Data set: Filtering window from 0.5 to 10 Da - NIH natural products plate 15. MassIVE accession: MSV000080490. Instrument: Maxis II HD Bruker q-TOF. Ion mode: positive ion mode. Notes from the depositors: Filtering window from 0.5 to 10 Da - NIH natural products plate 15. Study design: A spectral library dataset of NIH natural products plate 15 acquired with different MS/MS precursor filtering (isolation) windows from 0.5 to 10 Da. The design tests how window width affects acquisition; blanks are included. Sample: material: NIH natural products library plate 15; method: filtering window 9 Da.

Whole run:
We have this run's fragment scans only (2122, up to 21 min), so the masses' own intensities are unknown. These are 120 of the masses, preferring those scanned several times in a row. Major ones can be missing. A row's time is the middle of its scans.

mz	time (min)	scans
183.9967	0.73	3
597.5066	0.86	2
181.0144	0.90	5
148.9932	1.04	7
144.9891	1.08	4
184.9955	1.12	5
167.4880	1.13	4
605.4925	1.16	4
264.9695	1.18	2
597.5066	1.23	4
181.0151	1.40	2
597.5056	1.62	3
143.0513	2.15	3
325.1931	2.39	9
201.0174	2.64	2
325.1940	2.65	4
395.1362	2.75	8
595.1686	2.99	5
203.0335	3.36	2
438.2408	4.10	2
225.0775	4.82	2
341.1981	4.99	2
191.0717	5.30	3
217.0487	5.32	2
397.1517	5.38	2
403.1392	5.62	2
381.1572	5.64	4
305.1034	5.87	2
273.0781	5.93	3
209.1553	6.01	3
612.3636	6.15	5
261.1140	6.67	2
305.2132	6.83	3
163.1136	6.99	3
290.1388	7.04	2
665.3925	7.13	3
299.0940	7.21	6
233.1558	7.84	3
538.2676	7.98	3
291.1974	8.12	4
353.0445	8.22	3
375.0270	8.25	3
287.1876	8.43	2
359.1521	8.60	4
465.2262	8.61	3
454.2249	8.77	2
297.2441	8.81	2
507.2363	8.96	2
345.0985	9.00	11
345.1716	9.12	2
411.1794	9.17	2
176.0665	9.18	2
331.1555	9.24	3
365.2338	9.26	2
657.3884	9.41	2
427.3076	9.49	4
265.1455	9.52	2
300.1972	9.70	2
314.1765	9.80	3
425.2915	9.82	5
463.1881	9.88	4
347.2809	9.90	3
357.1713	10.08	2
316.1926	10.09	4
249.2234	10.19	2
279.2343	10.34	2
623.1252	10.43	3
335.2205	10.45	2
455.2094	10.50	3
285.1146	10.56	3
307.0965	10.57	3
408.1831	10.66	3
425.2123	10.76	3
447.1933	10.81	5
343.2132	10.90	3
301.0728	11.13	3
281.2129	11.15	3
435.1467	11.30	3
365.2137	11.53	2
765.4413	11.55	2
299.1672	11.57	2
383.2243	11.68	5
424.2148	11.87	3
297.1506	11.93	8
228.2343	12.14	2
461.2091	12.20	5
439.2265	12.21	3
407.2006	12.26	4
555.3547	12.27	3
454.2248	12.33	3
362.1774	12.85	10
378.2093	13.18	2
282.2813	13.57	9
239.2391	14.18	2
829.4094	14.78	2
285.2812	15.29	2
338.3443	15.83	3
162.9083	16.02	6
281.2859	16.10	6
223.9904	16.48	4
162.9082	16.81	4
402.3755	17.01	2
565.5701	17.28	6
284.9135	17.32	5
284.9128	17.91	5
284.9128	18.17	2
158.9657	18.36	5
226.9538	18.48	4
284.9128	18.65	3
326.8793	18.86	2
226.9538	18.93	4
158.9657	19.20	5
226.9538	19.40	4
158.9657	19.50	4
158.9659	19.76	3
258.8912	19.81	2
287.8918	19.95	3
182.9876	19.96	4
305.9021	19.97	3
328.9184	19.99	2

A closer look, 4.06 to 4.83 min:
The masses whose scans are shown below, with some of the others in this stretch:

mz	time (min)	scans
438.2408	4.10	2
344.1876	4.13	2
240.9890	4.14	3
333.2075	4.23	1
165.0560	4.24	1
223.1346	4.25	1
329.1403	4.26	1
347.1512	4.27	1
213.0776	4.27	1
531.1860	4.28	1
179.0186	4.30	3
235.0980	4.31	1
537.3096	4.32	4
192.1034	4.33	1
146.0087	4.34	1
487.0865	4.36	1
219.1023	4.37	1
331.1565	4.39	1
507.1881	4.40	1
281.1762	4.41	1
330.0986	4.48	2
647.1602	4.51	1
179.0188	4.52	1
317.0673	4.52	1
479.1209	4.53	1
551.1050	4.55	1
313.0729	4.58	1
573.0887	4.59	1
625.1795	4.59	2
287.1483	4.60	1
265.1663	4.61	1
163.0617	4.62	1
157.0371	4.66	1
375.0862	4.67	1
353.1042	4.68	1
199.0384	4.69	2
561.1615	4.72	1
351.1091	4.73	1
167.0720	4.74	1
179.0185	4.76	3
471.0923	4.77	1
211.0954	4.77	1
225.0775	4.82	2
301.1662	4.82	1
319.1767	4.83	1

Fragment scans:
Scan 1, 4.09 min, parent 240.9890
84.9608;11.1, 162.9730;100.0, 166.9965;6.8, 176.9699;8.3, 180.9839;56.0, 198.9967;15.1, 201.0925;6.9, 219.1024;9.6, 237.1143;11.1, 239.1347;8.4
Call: Reads as inorganic or metal-containing ion. This scan alone may not settle the call.

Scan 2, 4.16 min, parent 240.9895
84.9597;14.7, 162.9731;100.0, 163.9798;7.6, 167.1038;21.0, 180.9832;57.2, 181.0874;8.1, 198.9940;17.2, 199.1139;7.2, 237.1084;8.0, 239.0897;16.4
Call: Reads as inorganic or metal-containing ion. This scan alone may not settle the call.

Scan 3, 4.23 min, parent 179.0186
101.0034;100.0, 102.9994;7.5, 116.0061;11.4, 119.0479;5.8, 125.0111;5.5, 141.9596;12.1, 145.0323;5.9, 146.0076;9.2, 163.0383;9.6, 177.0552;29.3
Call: Composition C4H12NaO2S2+; not identified further. This scan alone may not settle the call.
Peak assignments:
- 101.0034 C2H6NaOS+ (C2H6OS lost)

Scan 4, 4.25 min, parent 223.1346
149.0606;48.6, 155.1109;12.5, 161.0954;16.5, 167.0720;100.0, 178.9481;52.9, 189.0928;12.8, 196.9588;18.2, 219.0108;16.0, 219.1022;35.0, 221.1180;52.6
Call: Tentative composition C13H19O3+. Some main peaks are unassigned, so the spectrum may be mixed.

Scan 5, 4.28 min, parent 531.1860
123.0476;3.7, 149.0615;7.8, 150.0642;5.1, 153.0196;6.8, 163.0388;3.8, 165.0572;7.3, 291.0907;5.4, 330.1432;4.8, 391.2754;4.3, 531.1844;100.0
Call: Tentative composition C25H32NaO11+. This ion alone may not settle the call.

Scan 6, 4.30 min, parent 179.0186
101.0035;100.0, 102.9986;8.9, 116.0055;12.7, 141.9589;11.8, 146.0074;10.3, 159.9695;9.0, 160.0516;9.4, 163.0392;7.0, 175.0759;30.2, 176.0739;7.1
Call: Composition C4H12NaO2S2+; not identified further. This scan alone may not settle the call.
Peak assignments:
- 101.0035 C2H6NaOS+ (C2H6OS lost)

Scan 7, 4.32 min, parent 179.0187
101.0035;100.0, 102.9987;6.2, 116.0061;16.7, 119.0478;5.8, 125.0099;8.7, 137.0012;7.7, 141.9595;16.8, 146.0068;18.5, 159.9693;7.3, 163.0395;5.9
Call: Composition C4H12NaO2S2+; not identified further. This scan alone may not settle the call.
Peak assignments:
- 101.0035 C2H6NaOS+ (C2H6OS lost)
- 125.0099 C3H9OS2+ (CH3NaO lost)

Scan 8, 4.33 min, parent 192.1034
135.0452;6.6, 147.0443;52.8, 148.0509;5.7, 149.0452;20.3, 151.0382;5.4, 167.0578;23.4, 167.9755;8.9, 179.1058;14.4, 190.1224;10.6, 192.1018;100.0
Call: Tentative composition C11H14NO2+.

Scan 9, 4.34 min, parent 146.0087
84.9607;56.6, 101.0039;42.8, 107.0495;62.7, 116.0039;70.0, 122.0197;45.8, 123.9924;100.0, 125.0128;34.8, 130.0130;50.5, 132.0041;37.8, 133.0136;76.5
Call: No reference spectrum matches. No formula scored well.

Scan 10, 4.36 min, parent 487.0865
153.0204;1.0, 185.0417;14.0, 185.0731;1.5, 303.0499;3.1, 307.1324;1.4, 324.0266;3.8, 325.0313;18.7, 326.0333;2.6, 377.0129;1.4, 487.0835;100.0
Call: [M+Na]+ of C21H20O12; a weak lead is Hyperoside, O=c1c(OC2OC(CO)C(O)C(O)C2O)c(-c2ccc(O)c(O)c2)oc2cc(O)cc(O)c12 or something close to it.
Peak assignments:
- 185.0417 C6H10NaO5+
- 303.0499 C15H11O7+ (C6H9NaO5 lost)
- 325.0313 C15H10NaO7+ (C6H10O5 lost)
- 487.0835 precursor

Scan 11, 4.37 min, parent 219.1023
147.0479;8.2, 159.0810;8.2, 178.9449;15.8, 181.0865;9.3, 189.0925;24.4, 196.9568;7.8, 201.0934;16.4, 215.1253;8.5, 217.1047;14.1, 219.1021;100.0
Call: Composition C13H15O3+; not identified further. This scan alone may not settle the call.

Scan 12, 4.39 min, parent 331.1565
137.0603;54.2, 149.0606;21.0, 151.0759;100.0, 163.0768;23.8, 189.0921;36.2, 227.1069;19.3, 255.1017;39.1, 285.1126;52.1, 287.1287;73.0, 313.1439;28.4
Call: Likely formula C19H22O5 ([M+H]+, ion C19H23O5+).
Peak assignments:
- 137.0603 C8H9O2+ (C11H14O3 lost)
- 149.0606 C9H9O2+ (C10H14O3 lost)
- 151.0759 C9H11O2+ (C10H12O3 lost)
- 189.0921 C12H13O2+ (C7H10O3 lost)
- 227.1069 C15H15O2+ (C4H8O3 lost)
- 255.1017 C16H15O3+ (C3H8O2 lost)
- 285.1126 C17H17O4+ (C2H6O lost)
- 287.1287 C17H19O4+ (C2H4O lost)
- 313.1439 C19H21O4+ (H2O lost)

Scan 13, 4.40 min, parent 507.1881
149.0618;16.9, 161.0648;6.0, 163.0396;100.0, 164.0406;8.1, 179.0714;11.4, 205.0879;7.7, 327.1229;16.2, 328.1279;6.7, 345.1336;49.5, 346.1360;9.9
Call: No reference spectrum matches. No formula scored well. Losses from the precursor: C6H10O5 to 345.1336, C6H12O6 to 327.1229.

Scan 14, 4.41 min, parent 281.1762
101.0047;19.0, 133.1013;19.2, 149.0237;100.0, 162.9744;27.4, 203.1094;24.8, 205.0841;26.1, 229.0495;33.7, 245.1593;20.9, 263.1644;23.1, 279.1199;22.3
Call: Composition C16H25O4+; not identified further. Some main peaks are unassigned, so the spectrum may be mixed.

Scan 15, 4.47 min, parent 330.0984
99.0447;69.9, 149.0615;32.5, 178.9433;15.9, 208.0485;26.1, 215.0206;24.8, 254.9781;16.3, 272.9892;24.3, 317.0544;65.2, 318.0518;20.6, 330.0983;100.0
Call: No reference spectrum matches. No formula scored well. Fragments with one fitting formula: 99.0447 C5H7O2+.

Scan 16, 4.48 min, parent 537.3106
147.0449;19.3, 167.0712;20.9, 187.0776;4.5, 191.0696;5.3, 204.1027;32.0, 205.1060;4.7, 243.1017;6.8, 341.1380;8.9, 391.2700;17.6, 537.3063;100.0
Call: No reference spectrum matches. Candidate ion formulas, none certain: C30H41N4O5+ 0.08. Fragments with one fitting formula: 167.0712 C9H11O3+.

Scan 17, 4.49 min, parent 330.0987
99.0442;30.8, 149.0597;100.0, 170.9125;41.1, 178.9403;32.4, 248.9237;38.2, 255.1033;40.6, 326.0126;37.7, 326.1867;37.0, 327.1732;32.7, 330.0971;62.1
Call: Tentative composition C17H16NO6+. Some main peaks are unassigned, so the spectrum may be mixed.

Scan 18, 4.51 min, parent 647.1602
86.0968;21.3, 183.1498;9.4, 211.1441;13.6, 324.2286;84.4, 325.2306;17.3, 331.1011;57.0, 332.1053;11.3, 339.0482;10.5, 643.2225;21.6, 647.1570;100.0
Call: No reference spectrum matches. No formula scored well. Fragments with one fitting formula: 86.0968 C5H12N+.

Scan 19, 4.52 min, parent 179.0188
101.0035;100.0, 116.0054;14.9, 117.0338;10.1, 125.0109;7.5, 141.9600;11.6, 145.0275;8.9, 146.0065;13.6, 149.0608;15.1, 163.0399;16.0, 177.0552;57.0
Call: Composition C4H12NaO2S2+; not identified further. This scan alone may not settle the call.

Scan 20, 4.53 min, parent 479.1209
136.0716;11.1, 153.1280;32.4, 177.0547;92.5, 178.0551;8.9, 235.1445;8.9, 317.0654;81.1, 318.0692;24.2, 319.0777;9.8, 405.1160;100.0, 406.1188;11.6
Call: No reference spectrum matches. No formula scored well. Losses from the precursor: C6H10O5 to 317.0654. Fragments with one fitting formula: 153.1280 C10H17O+.

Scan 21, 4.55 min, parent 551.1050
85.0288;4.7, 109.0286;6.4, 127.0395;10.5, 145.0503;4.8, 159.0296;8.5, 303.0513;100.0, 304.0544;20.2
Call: Likely formula C24H22O15 ([M+H]+, ion C24H23O15+). Likely class: Flavonoids.
Peak assignments:
- 85.0288 C4H5O2+
- 109.0286 C6H5O2+
- 127.0395 C6H7O3+
- 145.0503 C6H9O4+
- 159.0296 C6H7O5+
- 303.0513 C15H11O7+

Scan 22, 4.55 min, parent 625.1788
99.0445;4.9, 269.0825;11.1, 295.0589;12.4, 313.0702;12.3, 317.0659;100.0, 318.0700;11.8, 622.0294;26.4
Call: Composition C28H33O16+; not identified further.
Peak assignments:
- 99.0445 C5H7O2+
- 269.0825 C16H13O4+
- 313.0702 C17H13O6+
- 317.0659 C16H13O7+

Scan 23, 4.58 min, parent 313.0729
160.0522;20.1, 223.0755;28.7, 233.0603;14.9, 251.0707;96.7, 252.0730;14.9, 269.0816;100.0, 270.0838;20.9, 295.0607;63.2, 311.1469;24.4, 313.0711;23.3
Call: [M+H]+ of C17H12O6; a weak lead is O=C(O)c1cc(-c2ccc(O)c(O)c2)c2cc(O)c(O)cc2c1 or something close to it. Likely class: Naphthalenes.
Peak assignments:
- 160.0522 C10H8O2+•
- 223.0755 C15H11O2+ (C2H2O4 lost)
- 233.0603 C16H9O2+ (CH4O4 lost)
- 251.0707 C16H11O3+ (CH2O3 lost)
- 269.0816 C16H13O4+ (CO2 lost)
- 295.0607 C17H11O5+ (H2O lost)
- 313.0711 precursor
Chance of each structure for C17H12O6 [M+H]+:
- O=C(O)c1cc(-c2ccc(O)c(O)c2)c2cc(O)c(O)cc2c1, p=0.36
- O=C(O)c1ccc2c(-c3ccc(O)c(O)c3)cc(O)c(O)c2c1, p=0.04
- something else, p=0.60

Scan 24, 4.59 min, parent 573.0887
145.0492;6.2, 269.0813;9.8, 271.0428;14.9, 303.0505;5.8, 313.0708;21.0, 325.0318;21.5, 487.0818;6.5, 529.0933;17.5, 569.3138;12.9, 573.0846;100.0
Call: Comes out with scan 21, and the two masses fit one molecule, C24H22O15, as [M+H]+ there and [M+Na]+ here. The ion is then C24H22NaO15+.
Peak assignments:
- 145.0492 C6H9O4+
- 269.0813 C16H13O4+
- 271.0428 C9H12NaO8+
- 303.0505 C15H11O7+
- 313.0708 C17H13O6+
- 325.0318 C15H10NaO7+
- 573.0846 precursor
Chance of each structure for C24H22O15 [M+Na]+:
- O=C(O)CC(=O)OC1C(O)C(CO)OC(Oc2c(-c3ccc(O)c(O)c3)oc3cc(O)cc(O)c3c2=O)C1O, p=0.10
- Quercetin 3-O-malonylglucoside, O=C(O)CC(=O)OCC1OC(Oc2c(-c3ccc(O)c(O)c3)oc3cc(O)cc(O)c3c2=O)C(O)C(O)C1O, p=0.06
- O=C(O)CC(=O)OC1C(Oc2c(-c3ccc(O)c(O)c3)oc3cc(O)cc(O)c3c2=O)OC(CO)C(O)C1O, p=0.04
- something else, p=0.80

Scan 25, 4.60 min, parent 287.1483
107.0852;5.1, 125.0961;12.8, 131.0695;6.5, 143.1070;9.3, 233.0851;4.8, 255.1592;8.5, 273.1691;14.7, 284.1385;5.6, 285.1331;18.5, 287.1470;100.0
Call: Composition C12H24NaO6+; not identified further. This ion alone may not settle the call.

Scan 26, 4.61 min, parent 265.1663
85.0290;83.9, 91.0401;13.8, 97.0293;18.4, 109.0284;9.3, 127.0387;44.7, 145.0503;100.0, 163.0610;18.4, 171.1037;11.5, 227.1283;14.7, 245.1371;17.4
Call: Likely formula C12H24O6 ([M+H]+, ion C12H25O6+).
Peak assignments:
- 85.0290 C4H5O2+
- 91.0401 C3H7O3+ (C9H18O3 lost)
- 97.0293 C5H5O2+
- 109.0284 C6H5O2+
- 127.0387 C6H7O3+
- 145.0503 C6H9O4+
- 163.0610 C6H11O5+ (C6H14O lost)

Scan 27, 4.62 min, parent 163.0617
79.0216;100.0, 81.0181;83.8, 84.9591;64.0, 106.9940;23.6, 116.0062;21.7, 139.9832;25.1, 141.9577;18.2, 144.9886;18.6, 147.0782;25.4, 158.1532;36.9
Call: Tentative composition C6H11O5+. This scan alone may not settle the call. Some main peaks are unassigned, so the spectrum may be mixed.

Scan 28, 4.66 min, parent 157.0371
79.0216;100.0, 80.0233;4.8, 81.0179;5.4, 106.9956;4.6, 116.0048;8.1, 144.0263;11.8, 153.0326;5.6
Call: Composition C4H13O2S2+; not identified further.
Peak assignments:
- 79.0216 C2H7OS+ (C2H6OS lost)

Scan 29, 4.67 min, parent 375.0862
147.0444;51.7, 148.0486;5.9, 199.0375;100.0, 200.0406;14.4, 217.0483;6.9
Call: Tentative composition C20H16NaO6+.
Peak assignments:
- 147.0444 C9H7O2+
- 199.0375 C10H8NaO3+ (C10H8O3 lost)
- 217.0483 C10H10NaO4+ (C10H6O2 lost)

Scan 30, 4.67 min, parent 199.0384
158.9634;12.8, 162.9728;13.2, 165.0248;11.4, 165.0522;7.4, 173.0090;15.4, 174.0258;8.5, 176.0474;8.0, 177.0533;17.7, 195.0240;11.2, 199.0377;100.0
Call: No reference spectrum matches. No formula scored well.

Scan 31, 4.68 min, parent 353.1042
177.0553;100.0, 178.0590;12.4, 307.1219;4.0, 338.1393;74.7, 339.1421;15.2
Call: Tentative composition C20H17O6+. This ion alone may not settle the call. Some main peaks are unassigned, so the spectrum may be mixed.

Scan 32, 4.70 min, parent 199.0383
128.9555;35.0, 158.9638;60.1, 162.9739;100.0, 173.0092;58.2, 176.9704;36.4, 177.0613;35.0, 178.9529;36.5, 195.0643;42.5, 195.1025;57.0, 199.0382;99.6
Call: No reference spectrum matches. No formula scored well.

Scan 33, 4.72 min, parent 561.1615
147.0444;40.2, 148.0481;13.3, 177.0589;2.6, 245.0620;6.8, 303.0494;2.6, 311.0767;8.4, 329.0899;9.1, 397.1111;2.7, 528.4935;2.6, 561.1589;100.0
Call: Tentative composition C25H30NaO13+.
Peak assignments:
- 147.0444 C9H7O2+
- 311.0767 C14H15O8+
- 397.1111 C16H22NaO10+ (C9H8O3 lost)
- 561.1589 precursor

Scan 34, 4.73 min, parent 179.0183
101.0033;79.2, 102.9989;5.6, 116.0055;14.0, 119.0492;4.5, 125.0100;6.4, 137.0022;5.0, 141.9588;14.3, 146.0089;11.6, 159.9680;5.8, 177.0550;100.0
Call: Composition C4H12NaO2S2+; not identified further. This scan alone may not settle the call. Some main peaks are unassigned, so the spectrum may be mixed.

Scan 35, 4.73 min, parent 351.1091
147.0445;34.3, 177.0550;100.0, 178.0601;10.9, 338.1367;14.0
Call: Composition C17H19O8+; not identified further.
Peak assignments:
- 147.0445 C9H7O2+
- 177.0550 C10H9O3+ (C7H10O5 lost)
Chance of each structure:
- 3-O-Feruloylquinic acid, COc1cc(C=CC(=O)OC2CC(O)(C(=O)O)CC(O)C2O)ccc1O as [M+H-H2O]+, p=0.24
- COc1cc(C=CC(=O)OC2CC(C(=O)O)=CC(O)C2O)ccc1O as [M+H]+, p=0.05
- 3-Feruloyl-1,5-quinolactone, COc1cc(C=CC(=O)OC2CC3(O)CC(OC3=O)C2O)ccc1O as [M+H]+, p=0.04
- something else, p=0.67

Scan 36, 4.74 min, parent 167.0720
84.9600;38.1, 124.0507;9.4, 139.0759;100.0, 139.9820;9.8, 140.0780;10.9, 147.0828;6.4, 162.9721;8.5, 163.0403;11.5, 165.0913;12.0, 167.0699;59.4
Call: Composition C9H11O3+; not identified further. This scan alone may not settle the call.
Peak assignments:
- 139.0759 C8H11O2+ (CO lost)
- 167.0699 precursor
Chance of each structure for C9H10O3 [M+H]+:
- 2,3-Dimethoxybenzaldehyde, COc1cccc(C=O)c1OC, p=0.24
- 3,5-Dimethoxybenzaldehyde, COc1cc(C=O)cc(OC)c1, p=0.14
- 2,4-Dimethoxybenzaldehyde, COc1ccc(C=O)c(OC)c1, p=0.13
- 3,4-Dimethoxybenzaldehyde, COc1ccc(C=O)cc1OC, p=0.07
- something else, p=0.42

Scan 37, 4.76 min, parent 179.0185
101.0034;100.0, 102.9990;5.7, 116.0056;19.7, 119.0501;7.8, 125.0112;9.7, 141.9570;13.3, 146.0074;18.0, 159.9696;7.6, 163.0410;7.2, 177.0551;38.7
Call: Composition C4H12NaO2S2+; not identified further. This scan alone may not settle the call.
Peak assignments:
- 101.0034 C2H6NaOS+ (C2H6OS lost)

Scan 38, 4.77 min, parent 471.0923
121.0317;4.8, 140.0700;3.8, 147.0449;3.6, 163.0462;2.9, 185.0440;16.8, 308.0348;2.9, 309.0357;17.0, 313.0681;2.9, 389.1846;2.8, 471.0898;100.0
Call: Composition C21H20NaO11+; not identified further. This scan alone may not settle the call.

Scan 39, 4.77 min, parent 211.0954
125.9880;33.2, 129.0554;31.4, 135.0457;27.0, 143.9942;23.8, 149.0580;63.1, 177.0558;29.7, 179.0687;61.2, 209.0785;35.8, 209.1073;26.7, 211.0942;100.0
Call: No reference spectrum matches. No formula scored well. Losses from the precursor: CH4O to 179.0687. Fragments with one fitting formula: 129.0554 C6H9O3+.

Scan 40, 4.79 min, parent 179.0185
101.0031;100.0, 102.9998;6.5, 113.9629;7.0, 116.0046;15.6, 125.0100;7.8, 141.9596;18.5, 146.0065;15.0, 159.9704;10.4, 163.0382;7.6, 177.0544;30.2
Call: Composition C4H12NaO2S2+; not identified further. This scan alone may not settle the call.
Peak assignments:
- 101.0031 C2H6NaOS+ (C2H6OS lost)
- 125.0100 C3H9OS2+ (CH3NaO lost)

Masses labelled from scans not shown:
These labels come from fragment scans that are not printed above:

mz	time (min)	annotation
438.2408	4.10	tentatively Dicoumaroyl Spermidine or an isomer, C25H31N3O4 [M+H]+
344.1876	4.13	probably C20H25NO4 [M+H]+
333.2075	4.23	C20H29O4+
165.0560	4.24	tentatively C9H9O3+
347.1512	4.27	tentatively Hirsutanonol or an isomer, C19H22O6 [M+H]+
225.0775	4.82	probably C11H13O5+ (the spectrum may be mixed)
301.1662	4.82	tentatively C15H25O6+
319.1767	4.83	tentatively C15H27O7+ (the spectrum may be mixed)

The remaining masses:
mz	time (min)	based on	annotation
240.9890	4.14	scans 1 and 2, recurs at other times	probably an inorganic or metal-containing ion (perhaps background, or a peak's tail)
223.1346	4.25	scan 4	tentatively C13H19O3+ (the spectrum may be mixed)
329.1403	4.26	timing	probably [M+H-H2O]+ of the molecule that gives 347.1512 (tentatively Hirsutanonol or an isomer)
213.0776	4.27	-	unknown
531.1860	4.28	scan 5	tentatively C25H32NaO11+
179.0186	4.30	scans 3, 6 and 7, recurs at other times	probably C4H12NaO2S2+ (perhaps background, or a peak's tail)
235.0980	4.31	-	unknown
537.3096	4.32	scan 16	unknown
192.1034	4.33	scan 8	tentatively C11H14NO2+
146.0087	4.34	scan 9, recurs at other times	unknown (perhaps background, or a peak's tail)
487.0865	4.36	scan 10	tentatively Hyperoside or an isomer, C21H20O12 [M+Na]+
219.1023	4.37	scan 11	probably C13H15O3+
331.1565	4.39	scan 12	probably C19H22O5 [M+H]+
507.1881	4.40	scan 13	unknown
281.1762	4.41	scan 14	probably C16H25O4+ (the spectrum may be mixed)
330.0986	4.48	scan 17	tentatively C17H16NO6+ (the spectrum may be mixed)
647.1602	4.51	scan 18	unknown
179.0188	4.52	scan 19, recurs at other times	probably C4H12NaO2S2+ (perhaps background, or a peak's tail)
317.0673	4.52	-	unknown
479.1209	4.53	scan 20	unknown
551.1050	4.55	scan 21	probably C24H22O15 [M+H]+
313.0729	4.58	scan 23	tentatively O=C(O)c1cc(-c2ccc(O)c(O)c2)c2cc(O)c(O)cc2c1 or an isomer, C17H12O6 [M+H]+
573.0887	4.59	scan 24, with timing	probably [M+Na]+ of the molecule that gives 551.1050 (C24H22O15)
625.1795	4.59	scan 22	C28H33O16+
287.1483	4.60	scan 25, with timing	probably [M+Na]+ of the molecule that gives 265.1663 (C12H24O6)
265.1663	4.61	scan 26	probably C12H24O6 [M+H]+
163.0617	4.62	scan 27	tentatively C6H11O5+ (the spectrum may be mixed)
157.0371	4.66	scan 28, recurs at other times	C4H13O2S2+ (perhaps background, or a peak's tail)
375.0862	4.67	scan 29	tentatively C20H16NaO6+
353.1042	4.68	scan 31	tentatively C20H17O6+ (the spectrum may be mixed)
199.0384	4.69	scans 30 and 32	unknown
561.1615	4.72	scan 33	tentatively C25H30NaO13+
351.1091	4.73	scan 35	C17H19O8+
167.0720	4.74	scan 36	probably C9H11O3+
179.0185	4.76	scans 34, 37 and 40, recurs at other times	probably C4H12NaO2S2+ (the spectrum may be mixed) (perhaps background, or a peak's tail)
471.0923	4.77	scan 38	probably C21H20NaO11+
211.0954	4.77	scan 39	unknown

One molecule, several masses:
- At 4.27 min, 2 masses probably come from one molecule, tentatively Hirsutanonol or an isomer (C19H22O6): 347.1512 [M+H]+ and 329.1403 [M+H-H2O]+.
- At 4.55 min, 2 masses probably come from one molecule, C24H22O15: 551.1050 [M+H]+ and 573.0887 [M+Na]+.
- At 4.61 min, 2 masses probably come from one molecule, C12H24O6: 265.1663 [M+H]+ and 287.1483 [M+Na]+.